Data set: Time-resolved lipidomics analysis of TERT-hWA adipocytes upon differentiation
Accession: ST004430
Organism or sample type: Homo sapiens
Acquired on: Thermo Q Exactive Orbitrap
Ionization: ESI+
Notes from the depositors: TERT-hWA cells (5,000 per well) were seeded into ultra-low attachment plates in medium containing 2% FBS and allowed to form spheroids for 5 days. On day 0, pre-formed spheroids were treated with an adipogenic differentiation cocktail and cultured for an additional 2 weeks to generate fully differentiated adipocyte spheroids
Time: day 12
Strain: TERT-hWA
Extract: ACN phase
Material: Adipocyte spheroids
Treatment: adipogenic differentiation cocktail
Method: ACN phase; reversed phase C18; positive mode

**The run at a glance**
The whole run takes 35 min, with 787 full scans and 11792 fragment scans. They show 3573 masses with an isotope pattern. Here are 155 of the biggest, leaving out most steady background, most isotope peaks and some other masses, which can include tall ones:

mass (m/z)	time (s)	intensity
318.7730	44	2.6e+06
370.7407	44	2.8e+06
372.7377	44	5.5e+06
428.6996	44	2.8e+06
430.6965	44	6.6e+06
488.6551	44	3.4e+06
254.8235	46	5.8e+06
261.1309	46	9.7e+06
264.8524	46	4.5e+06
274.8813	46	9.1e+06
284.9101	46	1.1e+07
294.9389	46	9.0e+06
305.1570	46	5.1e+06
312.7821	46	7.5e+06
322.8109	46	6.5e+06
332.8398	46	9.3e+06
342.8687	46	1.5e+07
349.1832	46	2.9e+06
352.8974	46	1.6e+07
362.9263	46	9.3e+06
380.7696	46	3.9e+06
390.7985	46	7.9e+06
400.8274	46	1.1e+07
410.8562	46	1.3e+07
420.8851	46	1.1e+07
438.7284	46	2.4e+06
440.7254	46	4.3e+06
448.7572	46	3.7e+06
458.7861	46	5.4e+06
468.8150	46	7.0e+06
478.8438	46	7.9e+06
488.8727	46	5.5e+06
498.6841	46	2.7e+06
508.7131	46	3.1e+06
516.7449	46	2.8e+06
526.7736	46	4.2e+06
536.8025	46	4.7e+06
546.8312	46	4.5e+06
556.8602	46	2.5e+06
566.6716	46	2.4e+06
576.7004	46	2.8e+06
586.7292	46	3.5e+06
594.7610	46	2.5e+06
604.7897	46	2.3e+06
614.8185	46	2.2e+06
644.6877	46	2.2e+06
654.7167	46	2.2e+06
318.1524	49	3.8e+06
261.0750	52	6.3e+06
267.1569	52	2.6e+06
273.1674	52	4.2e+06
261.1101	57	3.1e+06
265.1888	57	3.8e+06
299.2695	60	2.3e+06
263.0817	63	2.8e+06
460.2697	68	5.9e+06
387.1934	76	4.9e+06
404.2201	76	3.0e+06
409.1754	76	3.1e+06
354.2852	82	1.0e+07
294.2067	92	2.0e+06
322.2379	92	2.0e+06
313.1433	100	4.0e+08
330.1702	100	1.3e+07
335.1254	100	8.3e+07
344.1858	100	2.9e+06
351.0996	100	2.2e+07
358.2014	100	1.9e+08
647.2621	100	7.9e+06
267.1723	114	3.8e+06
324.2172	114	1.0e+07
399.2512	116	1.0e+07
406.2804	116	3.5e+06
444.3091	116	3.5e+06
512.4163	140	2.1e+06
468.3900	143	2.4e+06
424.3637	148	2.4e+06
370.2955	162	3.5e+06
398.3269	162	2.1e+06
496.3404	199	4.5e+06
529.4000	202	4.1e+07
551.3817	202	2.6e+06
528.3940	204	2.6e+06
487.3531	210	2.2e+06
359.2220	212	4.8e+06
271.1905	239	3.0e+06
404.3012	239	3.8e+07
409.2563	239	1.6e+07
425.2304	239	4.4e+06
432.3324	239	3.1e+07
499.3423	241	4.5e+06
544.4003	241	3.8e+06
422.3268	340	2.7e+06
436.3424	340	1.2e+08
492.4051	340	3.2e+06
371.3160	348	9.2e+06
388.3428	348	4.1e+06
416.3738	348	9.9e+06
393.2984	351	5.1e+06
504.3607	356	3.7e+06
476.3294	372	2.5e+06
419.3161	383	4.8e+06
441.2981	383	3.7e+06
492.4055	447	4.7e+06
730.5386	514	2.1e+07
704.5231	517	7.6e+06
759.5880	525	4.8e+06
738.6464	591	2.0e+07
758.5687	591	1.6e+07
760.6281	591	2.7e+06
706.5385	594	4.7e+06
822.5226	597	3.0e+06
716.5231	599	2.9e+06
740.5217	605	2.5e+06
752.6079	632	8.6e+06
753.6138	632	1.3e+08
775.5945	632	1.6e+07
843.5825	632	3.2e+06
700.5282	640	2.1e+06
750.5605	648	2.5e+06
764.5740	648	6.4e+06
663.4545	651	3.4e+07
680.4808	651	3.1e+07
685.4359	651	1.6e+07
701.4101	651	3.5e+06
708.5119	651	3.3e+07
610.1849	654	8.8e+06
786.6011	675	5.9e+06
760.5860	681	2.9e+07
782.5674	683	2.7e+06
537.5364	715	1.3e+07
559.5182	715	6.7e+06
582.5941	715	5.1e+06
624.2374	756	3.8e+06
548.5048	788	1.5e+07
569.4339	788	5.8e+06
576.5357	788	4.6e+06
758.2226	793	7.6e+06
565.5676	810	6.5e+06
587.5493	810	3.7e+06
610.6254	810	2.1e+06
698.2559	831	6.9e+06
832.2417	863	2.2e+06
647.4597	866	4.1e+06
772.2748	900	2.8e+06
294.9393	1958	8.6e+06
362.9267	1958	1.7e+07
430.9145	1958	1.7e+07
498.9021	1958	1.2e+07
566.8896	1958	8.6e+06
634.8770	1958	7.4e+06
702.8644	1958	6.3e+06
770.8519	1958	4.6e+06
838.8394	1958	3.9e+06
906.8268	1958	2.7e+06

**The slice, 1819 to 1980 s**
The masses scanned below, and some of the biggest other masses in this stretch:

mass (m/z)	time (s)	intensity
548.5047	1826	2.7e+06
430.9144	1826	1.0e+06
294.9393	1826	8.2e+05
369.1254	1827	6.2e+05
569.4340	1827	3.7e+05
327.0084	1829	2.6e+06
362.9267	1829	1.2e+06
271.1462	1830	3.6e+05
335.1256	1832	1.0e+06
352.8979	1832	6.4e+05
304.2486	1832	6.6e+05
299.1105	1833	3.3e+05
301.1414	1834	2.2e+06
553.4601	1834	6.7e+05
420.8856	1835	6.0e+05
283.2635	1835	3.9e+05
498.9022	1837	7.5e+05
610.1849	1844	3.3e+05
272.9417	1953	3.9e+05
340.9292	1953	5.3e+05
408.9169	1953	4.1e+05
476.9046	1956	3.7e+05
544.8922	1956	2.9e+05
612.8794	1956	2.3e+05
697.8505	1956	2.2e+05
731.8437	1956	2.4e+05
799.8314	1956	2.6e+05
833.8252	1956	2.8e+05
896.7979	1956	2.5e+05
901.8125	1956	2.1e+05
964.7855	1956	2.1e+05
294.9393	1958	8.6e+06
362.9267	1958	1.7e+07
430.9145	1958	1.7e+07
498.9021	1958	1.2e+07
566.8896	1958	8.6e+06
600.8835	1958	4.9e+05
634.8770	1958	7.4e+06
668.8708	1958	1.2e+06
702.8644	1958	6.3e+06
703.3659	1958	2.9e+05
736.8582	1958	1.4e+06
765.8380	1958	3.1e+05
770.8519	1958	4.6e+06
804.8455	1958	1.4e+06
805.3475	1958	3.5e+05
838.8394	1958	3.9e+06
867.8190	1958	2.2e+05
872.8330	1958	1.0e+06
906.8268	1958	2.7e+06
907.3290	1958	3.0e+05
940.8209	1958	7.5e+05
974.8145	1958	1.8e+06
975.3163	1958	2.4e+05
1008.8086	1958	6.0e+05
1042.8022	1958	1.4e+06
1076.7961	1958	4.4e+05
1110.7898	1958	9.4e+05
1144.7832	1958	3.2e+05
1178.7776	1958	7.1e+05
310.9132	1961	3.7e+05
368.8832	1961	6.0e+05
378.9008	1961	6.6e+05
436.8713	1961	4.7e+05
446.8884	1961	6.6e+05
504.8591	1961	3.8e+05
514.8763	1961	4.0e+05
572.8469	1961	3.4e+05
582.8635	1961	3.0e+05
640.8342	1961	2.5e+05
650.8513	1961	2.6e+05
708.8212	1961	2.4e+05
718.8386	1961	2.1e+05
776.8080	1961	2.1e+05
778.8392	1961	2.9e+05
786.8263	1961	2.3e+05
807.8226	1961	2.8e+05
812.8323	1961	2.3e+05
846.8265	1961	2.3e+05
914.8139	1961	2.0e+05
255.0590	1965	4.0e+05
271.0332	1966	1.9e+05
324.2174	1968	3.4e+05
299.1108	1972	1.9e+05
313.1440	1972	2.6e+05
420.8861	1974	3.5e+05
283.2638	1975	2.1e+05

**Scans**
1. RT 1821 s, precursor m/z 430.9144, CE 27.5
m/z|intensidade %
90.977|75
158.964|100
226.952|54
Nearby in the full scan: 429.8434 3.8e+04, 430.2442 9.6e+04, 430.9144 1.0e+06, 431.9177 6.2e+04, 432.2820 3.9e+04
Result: Reads as salt cluster ion.

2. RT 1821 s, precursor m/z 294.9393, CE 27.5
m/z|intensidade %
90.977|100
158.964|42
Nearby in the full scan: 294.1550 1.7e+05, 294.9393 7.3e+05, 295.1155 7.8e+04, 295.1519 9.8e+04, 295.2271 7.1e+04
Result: Reads as salt cluster ion.

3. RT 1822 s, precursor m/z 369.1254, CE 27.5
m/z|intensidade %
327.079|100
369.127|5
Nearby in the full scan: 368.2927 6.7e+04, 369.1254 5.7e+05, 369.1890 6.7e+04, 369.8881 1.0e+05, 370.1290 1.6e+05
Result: [M+H]+ of C21H21O4P; best candidate, uncertain: 2-Isopropylphenyl diphenyl phosphate, CC(C)c1ccccc1OP(=O)(Oc1ccccc1)Oc1ccccc1.
Assigned peaks: 327.079 C18H16O4P+ (loss of C3H6); 369.127 C21H22O4P+ precursor
Structure candidates for C21H21O4P [M+H]+, most likely first: 2-Isopropylphenyl diphenyl phosphate, CC(C)c1ccccc1OP(=O)(Oc1ccccc1)Oc1ccccc1: 0.57; diphenyl (4-propan-2-ylphenyl) phosphate, CC(C)c1ccc(OP(=O)(Oc2ccccc2)Oc2ccccc2)cc1: 0.16; none of these: 0.27

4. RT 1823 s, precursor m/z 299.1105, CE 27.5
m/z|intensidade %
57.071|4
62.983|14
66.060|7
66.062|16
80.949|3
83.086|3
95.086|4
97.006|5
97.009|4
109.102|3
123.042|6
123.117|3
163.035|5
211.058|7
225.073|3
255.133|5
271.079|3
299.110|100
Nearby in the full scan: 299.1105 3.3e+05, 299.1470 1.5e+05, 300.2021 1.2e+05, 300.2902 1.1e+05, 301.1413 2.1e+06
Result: Ion formula C12H20NaO7+; adduct and structure open.

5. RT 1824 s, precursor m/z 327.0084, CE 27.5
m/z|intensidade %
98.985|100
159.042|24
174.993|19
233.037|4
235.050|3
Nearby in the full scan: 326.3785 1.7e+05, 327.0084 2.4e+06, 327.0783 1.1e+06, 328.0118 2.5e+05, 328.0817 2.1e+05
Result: Best ion formula, uncertain: C9H19Cl3O4P+.

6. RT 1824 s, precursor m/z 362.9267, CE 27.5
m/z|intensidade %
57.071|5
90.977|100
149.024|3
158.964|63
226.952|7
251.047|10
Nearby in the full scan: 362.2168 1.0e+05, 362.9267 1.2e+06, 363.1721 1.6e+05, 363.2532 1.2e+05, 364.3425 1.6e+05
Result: Reads as salt cluster ion.

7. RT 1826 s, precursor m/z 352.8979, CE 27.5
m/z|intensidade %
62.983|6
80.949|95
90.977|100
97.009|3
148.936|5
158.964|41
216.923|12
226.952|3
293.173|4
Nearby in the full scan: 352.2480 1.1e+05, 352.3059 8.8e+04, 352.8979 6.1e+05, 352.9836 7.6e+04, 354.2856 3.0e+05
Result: Reads as inorganic or metal-containing ion.

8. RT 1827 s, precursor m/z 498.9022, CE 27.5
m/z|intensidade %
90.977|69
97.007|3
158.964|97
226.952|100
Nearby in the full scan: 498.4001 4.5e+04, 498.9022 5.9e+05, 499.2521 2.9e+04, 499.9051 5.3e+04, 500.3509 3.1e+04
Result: Reads as salt cluster ion.

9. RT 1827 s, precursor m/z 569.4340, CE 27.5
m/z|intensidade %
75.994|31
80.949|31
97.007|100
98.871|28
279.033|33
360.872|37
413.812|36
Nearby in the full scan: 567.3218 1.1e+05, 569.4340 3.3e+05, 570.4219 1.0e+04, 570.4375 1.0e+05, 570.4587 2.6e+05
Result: Ion formula C35H62KO3+; adduct and structure open. Another ion of the same compound would help confirm this. Much of the strong signal is not assigned to this ion.

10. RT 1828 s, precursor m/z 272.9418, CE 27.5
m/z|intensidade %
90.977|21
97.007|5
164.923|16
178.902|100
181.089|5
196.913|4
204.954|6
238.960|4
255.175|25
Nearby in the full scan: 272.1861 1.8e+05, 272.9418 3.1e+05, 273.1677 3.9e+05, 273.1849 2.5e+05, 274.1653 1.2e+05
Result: Reads as inorganic or metal-containing ion. The spectrum may be mixed.

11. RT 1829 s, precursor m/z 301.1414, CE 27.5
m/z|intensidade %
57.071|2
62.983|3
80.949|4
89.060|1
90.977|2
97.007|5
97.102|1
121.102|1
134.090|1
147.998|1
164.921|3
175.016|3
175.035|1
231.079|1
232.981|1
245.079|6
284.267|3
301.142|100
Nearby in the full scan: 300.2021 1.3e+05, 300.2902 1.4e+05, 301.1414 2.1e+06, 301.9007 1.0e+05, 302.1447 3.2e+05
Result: [M+Na]+ of C16H22O4; probably Dibutyl phthalate, CCCCOC(=O)c1ccccc1C(=O)OCCCC or a near isomer.

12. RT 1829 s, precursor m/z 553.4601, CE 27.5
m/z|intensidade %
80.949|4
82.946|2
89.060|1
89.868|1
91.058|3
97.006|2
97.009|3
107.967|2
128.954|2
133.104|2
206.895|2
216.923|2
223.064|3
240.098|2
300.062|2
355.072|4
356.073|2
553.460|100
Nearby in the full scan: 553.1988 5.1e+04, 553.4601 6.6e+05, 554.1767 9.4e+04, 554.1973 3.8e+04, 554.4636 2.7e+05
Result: Ion formula C35H62NaO3+; adduct and structure open. Another ion of the same compound would help confirm this.

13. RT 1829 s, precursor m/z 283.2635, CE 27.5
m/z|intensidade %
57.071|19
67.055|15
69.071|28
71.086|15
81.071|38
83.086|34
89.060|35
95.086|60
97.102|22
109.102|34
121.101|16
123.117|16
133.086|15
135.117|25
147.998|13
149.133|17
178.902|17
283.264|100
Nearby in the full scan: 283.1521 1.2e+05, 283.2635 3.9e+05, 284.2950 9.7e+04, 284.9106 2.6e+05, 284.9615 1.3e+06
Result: Ion C18H35O2+, likely [M+H]+ of C18H34O2; structure open.
Assigned peaks: 57.071 C4H9+; 67.055 C5H7+; 69.071 C5H9+; 71.086 C5H11+; 81.071 C6H9+; 83.086 C6H11+; 95.086 C7H11+ (loss of C11H24O2); 97.102 C7H13+ (loss of C11H22O2); 109.102 C8H13+ (loss of C10H22O2); 121.101 C9H13+; 123.117 C9H15+ (loss of C9H20O2); 135.117 C10H15+; 149.133 C11H17+; 283.264 C18H35O2+ precursor

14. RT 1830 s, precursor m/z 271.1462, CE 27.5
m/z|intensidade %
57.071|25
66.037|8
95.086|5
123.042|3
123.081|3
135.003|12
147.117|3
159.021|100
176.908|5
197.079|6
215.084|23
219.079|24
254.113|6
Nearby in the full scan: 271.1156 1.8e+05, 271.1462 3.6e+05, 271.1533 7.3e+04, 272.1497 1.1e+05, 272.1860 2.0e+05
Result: Ion C14H24O3P+, likely [M+H]+ of C14H23O3P; structure open. This scan alone may not settle the call. The spectrum may be mixed.
Assigned peaks: 57.071 C4H9+; 95.086 C7H11+ (loss of C7H13O3P); 159.021 C6H8O3P+ (loss of C8H16); 215.084 C10H16O3P+ (loss of C4H8)
Structure candidates for C14H23O3P [M+H]+, most likely first: (2,4-ditert-butylphenyl) dihydrogen phosphite, CC(C)(C)c1ccc(OP(O)O)c(C(C)(C)C)c1: 0.29; none of these: 0.71

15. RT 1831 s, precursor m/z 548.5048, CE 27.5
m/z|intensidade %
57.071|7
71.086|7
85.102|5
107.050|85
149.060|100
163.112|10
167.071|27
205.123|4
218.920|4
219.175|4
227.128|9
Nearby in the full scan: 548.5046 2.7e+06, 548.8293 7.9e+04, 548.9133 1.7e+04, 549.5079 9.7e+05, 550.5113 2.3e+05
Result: [M+NH4]+ of C35H62O3; probably Irganox 1076, CCCCCCCCCCCCCCCCCCOC(=O)CCc1cc(C(C)(C)C)c(O)c(C(C)(C)C)c1 or a near isomer.
Assigned peaks: 57.071 C4H9+; 71.086 C5H11+; 85.102 C6H13+; 107.050 C7H7O+; 149.060 C9H9O2+; 163.112 C11H15O+; 167.071 C9H11O3+

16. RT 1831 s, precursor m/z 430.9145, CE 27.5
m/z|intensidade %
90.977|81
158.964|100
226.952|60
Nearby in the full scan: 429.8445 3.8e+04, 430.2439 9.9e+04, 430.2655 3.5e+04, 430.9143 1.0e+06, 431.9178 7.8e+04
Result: Reads as salt cluster ion.

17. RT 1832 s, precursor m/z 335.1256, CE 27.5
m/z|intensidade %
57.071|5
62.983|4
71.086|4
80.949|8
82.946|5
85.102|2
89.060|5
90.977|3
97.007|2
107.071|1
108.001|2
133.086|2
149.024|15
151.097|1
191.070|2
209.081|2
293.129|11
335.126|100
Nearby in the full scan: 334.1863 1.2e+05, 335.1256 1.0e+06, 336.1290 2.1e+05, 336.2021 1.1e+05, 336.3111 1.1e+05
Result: Ion formula C19H20NaO4+; adduct and structure open. Another ion of the same compound would help confirm this.

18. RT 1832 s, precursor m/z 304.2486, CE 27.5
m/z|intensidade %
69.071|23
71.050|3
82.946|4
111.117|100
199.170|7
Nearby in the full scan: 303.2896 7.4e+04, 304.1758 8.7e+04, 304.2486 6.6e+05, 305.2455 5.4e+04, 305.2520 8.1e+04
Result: [M+NH4]+ of C16H30O4, probably 2,2,4-Trimethyl-1,3-pentadienol diisobutyrate, CC(C)C(=O)OCC(C)(C)C(OC(=O)C(C)C)C(C)C.
Assigned peaks: 69.071 C5H9+; 111.117 C8H15+ (loss of C8H19NO4); 199.170 C12H23O2+ (loss of C4H11NO2)
Structure candidates for C16H30O4 [M+NH4]+, most likely first: 2,2,4-Trimethyl-1,3-pentadienol diisobutyrate, CC(C)C(=O)OCC(C)(C)C(OC(=O)C(C)C)C(C)C: 0.88; (3-butanoyloxy-2,2,4-trimethylpentyl) butanoate, CCCC(=O)OCC(C)(C)C(OC(=O)CCC)C(C)C: 0.04; none of these: 0.08

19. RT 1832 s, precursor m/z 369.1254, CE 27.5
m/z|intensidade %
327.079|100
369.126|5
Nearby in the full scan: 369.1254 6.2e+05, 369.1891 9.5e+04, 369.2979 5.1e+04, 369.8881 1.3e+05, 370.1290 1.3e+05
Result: [M+H]+ of C21H21O4P; best candidate, uncertain: 2-Isopropylphenyl diphenyl phosphate, CC(C)c1ccccc1OP(=O)(Oc1ccccc1)Oc1ccccc1.
Assigned peaks: 327.079 C18H16O4P+ (loss of C3H6); 369.126 C21H22O4P+ precursor
Structure candidates for C21H21O4P [M+H]+, most likely first: 2-Isopropylphenyl diphenyl phosphate, CC(C)c1ccccc1OP(=O)(Oc1ccccc1)Oc1ccccc1: 0.57; diphenyl (4-propan-2-ylphenyl) phosphate, CC(C)c1ccc(OP(=O)(Oc2ccccc2)Oc2ccccc2)cc1: 0.16; none of these: 0.27

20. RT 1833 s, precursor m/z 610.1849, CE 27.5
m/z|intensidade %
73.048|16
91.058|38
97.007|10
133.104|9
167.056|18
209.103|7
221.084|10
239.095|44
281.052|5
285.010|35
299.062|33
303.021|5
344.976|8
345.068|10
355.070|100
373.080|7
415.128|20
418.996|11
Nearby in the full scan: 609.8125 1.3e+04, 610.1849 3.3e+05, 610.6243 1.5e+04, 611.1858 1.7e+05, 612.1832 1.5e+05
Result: Reads as siloxane background ion.

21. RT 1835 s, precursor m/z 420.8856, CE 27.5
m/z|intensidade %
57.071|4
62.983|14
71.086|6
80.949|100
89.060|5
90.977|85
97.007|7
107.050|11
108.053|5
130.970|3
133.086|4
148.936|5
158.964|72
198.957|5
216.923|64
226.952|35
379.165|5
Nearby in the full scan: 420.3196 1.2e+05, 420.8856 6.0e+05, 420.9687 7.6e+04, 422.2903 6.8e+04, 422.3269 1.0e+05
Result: Reads as inorganic or metal-containing ion.

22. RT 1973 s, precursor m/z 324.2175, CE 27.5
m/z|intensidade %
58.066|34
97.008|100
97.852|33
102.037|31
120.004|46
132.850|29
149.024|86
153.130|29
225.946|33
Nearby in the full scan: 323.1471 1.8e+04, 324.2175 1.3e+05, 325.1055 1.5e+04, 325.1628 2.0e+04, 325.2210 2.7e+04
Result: Best ion formula, uncertain: C18H30NO4+. This scan alone may not settle the call. Much of the strong signal is not assigned to this ion.

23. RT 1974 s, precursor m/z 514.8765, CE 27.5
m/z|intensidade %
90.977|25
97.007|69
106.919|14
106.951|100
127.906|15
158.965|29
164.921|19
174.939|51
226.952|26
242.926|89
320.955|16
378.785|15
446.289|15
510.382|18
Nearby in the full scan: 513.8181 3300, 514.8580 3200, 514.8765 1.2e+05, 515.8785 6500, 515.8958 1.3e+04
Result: Reads as inorganic or metal-containing ion.

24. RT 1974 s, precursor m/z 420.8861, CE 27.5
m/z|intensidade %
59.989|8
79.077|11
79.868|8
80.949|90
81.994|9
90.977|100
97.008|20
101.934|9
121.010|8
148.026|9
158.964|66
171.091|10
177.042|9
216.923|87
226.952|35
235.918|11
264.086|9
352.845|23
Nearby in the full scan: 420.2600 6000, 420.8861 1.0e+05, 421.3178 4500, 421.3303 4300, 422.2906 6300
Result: Reads as inorganic or metal-containing ion.

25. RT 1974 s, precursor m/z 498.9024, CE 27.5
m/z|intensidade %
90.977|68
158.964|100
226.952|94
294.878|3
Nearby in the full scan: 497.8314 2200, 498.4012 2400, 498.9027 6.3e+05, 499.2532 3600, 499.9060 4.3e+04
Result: Reads as salt cluster ion.

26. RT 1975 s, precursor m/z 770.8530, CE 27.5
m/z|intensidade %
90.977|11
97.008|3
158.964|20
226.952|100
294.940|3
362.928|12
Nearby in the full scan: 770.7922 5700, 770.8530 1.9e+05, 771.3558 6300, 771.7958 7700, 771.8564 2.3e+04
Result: Reads as salt cluster ion. This scan alone may not settle the call.

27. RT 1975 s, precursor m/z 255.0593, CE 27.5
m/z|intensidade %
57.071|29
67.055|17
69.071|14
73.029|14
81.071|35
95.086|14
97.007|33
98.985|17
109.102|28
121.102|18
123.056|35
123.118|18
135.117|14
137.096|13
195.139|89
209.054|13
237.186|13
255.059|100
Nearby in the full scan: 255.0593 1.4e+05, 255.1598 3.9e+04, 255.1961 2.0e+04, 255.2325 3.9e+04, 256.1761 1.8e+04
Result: Mass differences fit CH2O2 to 209.054. Fragments with one fitting formula: 123.056 C6H7N2O+, 73.029 C3H5O2+.

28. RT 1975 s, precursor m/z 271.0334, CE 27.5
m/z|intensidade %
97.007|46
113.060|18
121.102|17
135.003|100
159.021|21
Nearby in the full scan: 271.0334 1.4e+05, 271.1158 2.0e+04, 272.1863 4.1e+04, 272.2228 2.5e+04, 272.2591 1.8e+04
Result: Unassigned.

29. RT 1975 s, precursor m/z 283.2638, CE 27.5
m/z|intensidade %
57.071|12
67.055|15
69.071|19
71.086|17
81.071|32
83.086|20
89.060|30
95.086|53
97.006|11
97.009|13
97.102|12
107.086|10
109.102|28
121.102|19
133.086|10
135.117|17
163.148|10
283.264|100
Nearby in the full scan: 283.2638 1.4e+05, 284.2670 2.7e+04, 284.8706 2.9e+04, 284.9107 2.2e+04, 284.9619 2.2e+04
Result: Ion C18H35O2+, likely [M+H]+ of C18H34O2; structure open.
Assigned peaks: 57.071 C4H9+; 67.055 C5H7+; 69.071 C5H9+; 71.086 C5H11+; 81.071 C6H9+; 83.086 C6H11+; 95.086 C7H11+ (loss of C11H24O2); 97.102 C7H13+ (loss of C11H22O2); 107.086 C8H11+; 109.102 C8H13+ (loss of C10H22O2); 121.102 C9H13+; 135.117 C10H15+; 283.264 C18H35O2+ precursor

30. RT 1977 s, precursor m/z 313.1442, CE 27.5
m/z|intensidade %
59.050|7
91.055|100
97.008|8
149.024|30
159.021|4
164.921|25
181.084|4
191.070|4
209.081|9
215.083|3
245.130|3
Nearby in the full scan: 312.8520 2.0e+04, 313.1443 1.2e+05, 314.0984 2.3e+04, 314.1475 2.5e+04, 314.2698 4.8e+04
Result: [M+H]+ of C19H20O4; probably Benzyl butyl phthalate, CCCCOC(=O)c1ccccc1C(=O)OCc1ccccc1 or a near isomer.
Assigned peaks: 59.050 C3H7O+; 91.055 C7H7+; 149.024 C8H5O3+ (loss of C11H16O); 209.081 C11H13O4+ (loss of C8H8)

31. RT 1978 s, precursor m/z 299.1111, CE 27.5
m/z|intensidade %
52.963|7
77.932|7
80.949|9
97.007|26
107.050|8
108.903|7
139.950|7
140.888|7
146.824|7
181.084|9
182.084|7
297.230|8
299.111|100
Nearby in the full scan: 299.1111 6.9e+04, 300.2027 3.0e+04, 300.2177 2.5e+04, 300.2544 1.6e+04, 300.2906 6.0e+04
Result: Best ion formula, uncertain: C12H20NaO7+. This scan alone may not settle the call. The spectrum may be mixed.

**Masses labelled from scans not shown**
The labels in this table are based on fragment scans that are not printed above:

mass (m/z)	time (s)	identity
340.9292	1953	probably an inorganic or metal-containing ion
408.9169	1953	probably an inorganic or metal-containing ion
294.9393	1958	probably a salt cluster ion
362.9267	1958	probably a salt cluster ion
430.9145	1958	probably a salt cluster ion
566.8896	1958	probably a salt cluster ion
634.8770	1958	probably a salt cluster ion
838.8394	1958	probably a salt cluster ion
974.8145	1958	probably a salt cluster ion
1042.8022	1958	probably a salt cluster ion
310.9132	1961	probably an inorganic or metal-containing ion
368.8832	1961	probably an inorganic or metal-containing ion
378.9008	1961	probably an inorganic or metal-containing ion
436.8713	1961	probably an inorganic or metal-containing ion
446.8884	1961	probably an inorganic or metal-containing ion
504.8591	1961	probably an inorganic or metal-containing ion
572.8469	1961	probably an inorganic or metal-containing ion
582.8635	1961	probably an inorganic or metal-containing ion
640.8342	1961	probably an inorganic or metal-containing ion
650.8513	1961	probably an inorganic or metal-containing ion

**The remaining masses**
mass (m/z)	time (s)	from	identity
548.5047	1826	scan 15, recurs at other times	likely Irganox 1076 or an isomer, C35H62O3 [M+NH4]+, usually a lab contaminant (perhaps background, or a peak's tail)
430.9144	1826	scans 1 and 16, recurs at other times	probably a salt cluster ion (perhaps background, or a peak's tail)
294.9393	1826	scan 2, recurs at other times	probably a salt cluster ion (perhaps background, or a peak's tail)
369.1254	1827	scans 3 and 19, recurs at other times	tentatively 2-Isopropylphenyl diphenyl phosphate, C21H21O4P [M+H]+, usually a lab contaminant (perhaps background, or a peak's tail)
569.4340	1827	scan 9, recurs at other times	probably C35H62KO3+ (the spectrum may be mixed) (perhaps background, or a peak's tail)
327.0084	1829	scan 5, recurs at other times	tentatively C9H19Cl3O4P+ (perhaps background, or a peak's tail)
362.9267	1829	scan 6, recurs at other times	probably a salt cluster ion (perhaps background, or a peak's tail)
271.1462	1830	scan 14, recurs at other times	probably C14H23O3P [M+H]+ (the spectrum may be mixed) (perhaps background, or a peak's tail)
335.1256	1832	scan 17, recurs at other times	probably C19H20NaO4+ (perhaps background, or a peak's tail)
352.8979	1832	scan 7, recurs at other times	probably an inorganic or metal-containing ion (perhaps background, or a peak's tail)
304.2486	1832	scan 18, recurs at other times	likely 2,2,4-Trimethyl-1,3-pentadienol diisobutyrate, C16H30O4 [M+NH4]+, usually a lab contaminant (perhaps background, or a peak's tail)
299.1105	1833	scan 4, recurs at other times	probably C12H20NaO7+ (perhaps background, or a peak's tail)
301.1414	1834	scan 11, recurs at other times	likely Dibutyl phthalate or an isomer, C16H22O4 [M+Na]+, usually a lab contaminant (perhaps background, or a peak's tail)
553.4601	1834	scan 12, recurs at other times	probably C35H62NaO3+ (perhaps background, or a peak's tail)
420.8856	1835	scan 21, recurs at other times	probably an inorganic or metal-containing ion (perhaps background, or a peak's tail)
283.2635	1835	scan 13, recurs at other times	probably C18H34O2 [M+H]+ (perhaps background, or a peak's tail)
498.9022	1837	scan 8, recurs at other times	probably a salt cluster ion (perhaps background, or a peak's tail)
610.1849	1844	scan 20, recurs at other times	probably a siloxane background ion (perhaps background, or a peak's tail)
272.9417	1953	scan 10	probably an inorganic or metal-containing ion
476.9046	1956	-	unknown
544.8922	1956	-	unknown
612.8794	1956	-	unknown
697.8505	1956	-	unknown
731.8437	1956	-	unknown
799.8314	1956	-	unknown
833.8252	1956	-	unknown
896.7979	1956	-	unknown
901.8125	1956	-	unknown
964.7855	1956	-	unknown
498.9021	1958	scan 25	probably a salt cluster ion
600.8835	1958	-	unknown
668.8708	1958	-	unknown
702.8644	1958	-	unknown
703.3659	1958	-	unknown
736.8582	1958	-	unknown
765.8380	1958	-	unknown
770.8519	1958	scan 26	probably a salt cluster ion
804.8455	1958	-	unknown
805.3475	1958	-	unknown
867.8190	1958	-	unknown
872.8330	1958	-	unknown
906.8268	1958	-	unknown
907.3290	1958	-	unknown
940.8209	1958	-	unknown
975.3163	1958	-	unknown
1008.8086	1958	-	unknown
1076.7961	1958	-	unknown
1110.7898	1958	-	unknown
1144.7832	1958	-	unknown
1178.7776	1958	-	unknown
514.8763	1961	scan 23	probably an inorganic or metal-containing ion
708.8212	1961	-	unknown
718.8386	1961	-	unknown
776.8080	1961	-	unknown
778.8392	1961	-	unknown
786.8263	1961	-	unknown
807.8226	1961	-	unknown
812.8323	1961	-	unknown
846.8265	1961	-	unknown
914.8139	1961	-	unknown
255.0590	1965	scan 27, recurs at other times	unknown (perhaps background, or a peak's tail)
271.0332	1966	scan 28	unknown
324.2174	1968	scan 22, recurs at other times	tentatively C18H30NO4+ (the spectrum may be mixed) (perhaps background, or a peak's tail)
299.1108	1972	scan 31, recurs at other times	tentatively C12H20NaO7+ (the spectrum may be mixed) (perhaps background, or a peak's tail)
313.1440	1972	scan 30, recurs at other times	likely Benzyl butyl phthalate or an isomer, C19H20O4 [M+H]+, usually a lab contaminant (perhaps background, or a peak's tail)
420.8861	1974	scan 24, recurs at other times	probably an inorganic or metal-containing ion (perhaps background, or a peak's tail)
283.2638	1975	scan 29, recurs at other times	probably C18H34O2 [M+H]+ (perhaps background, or a peak's tail)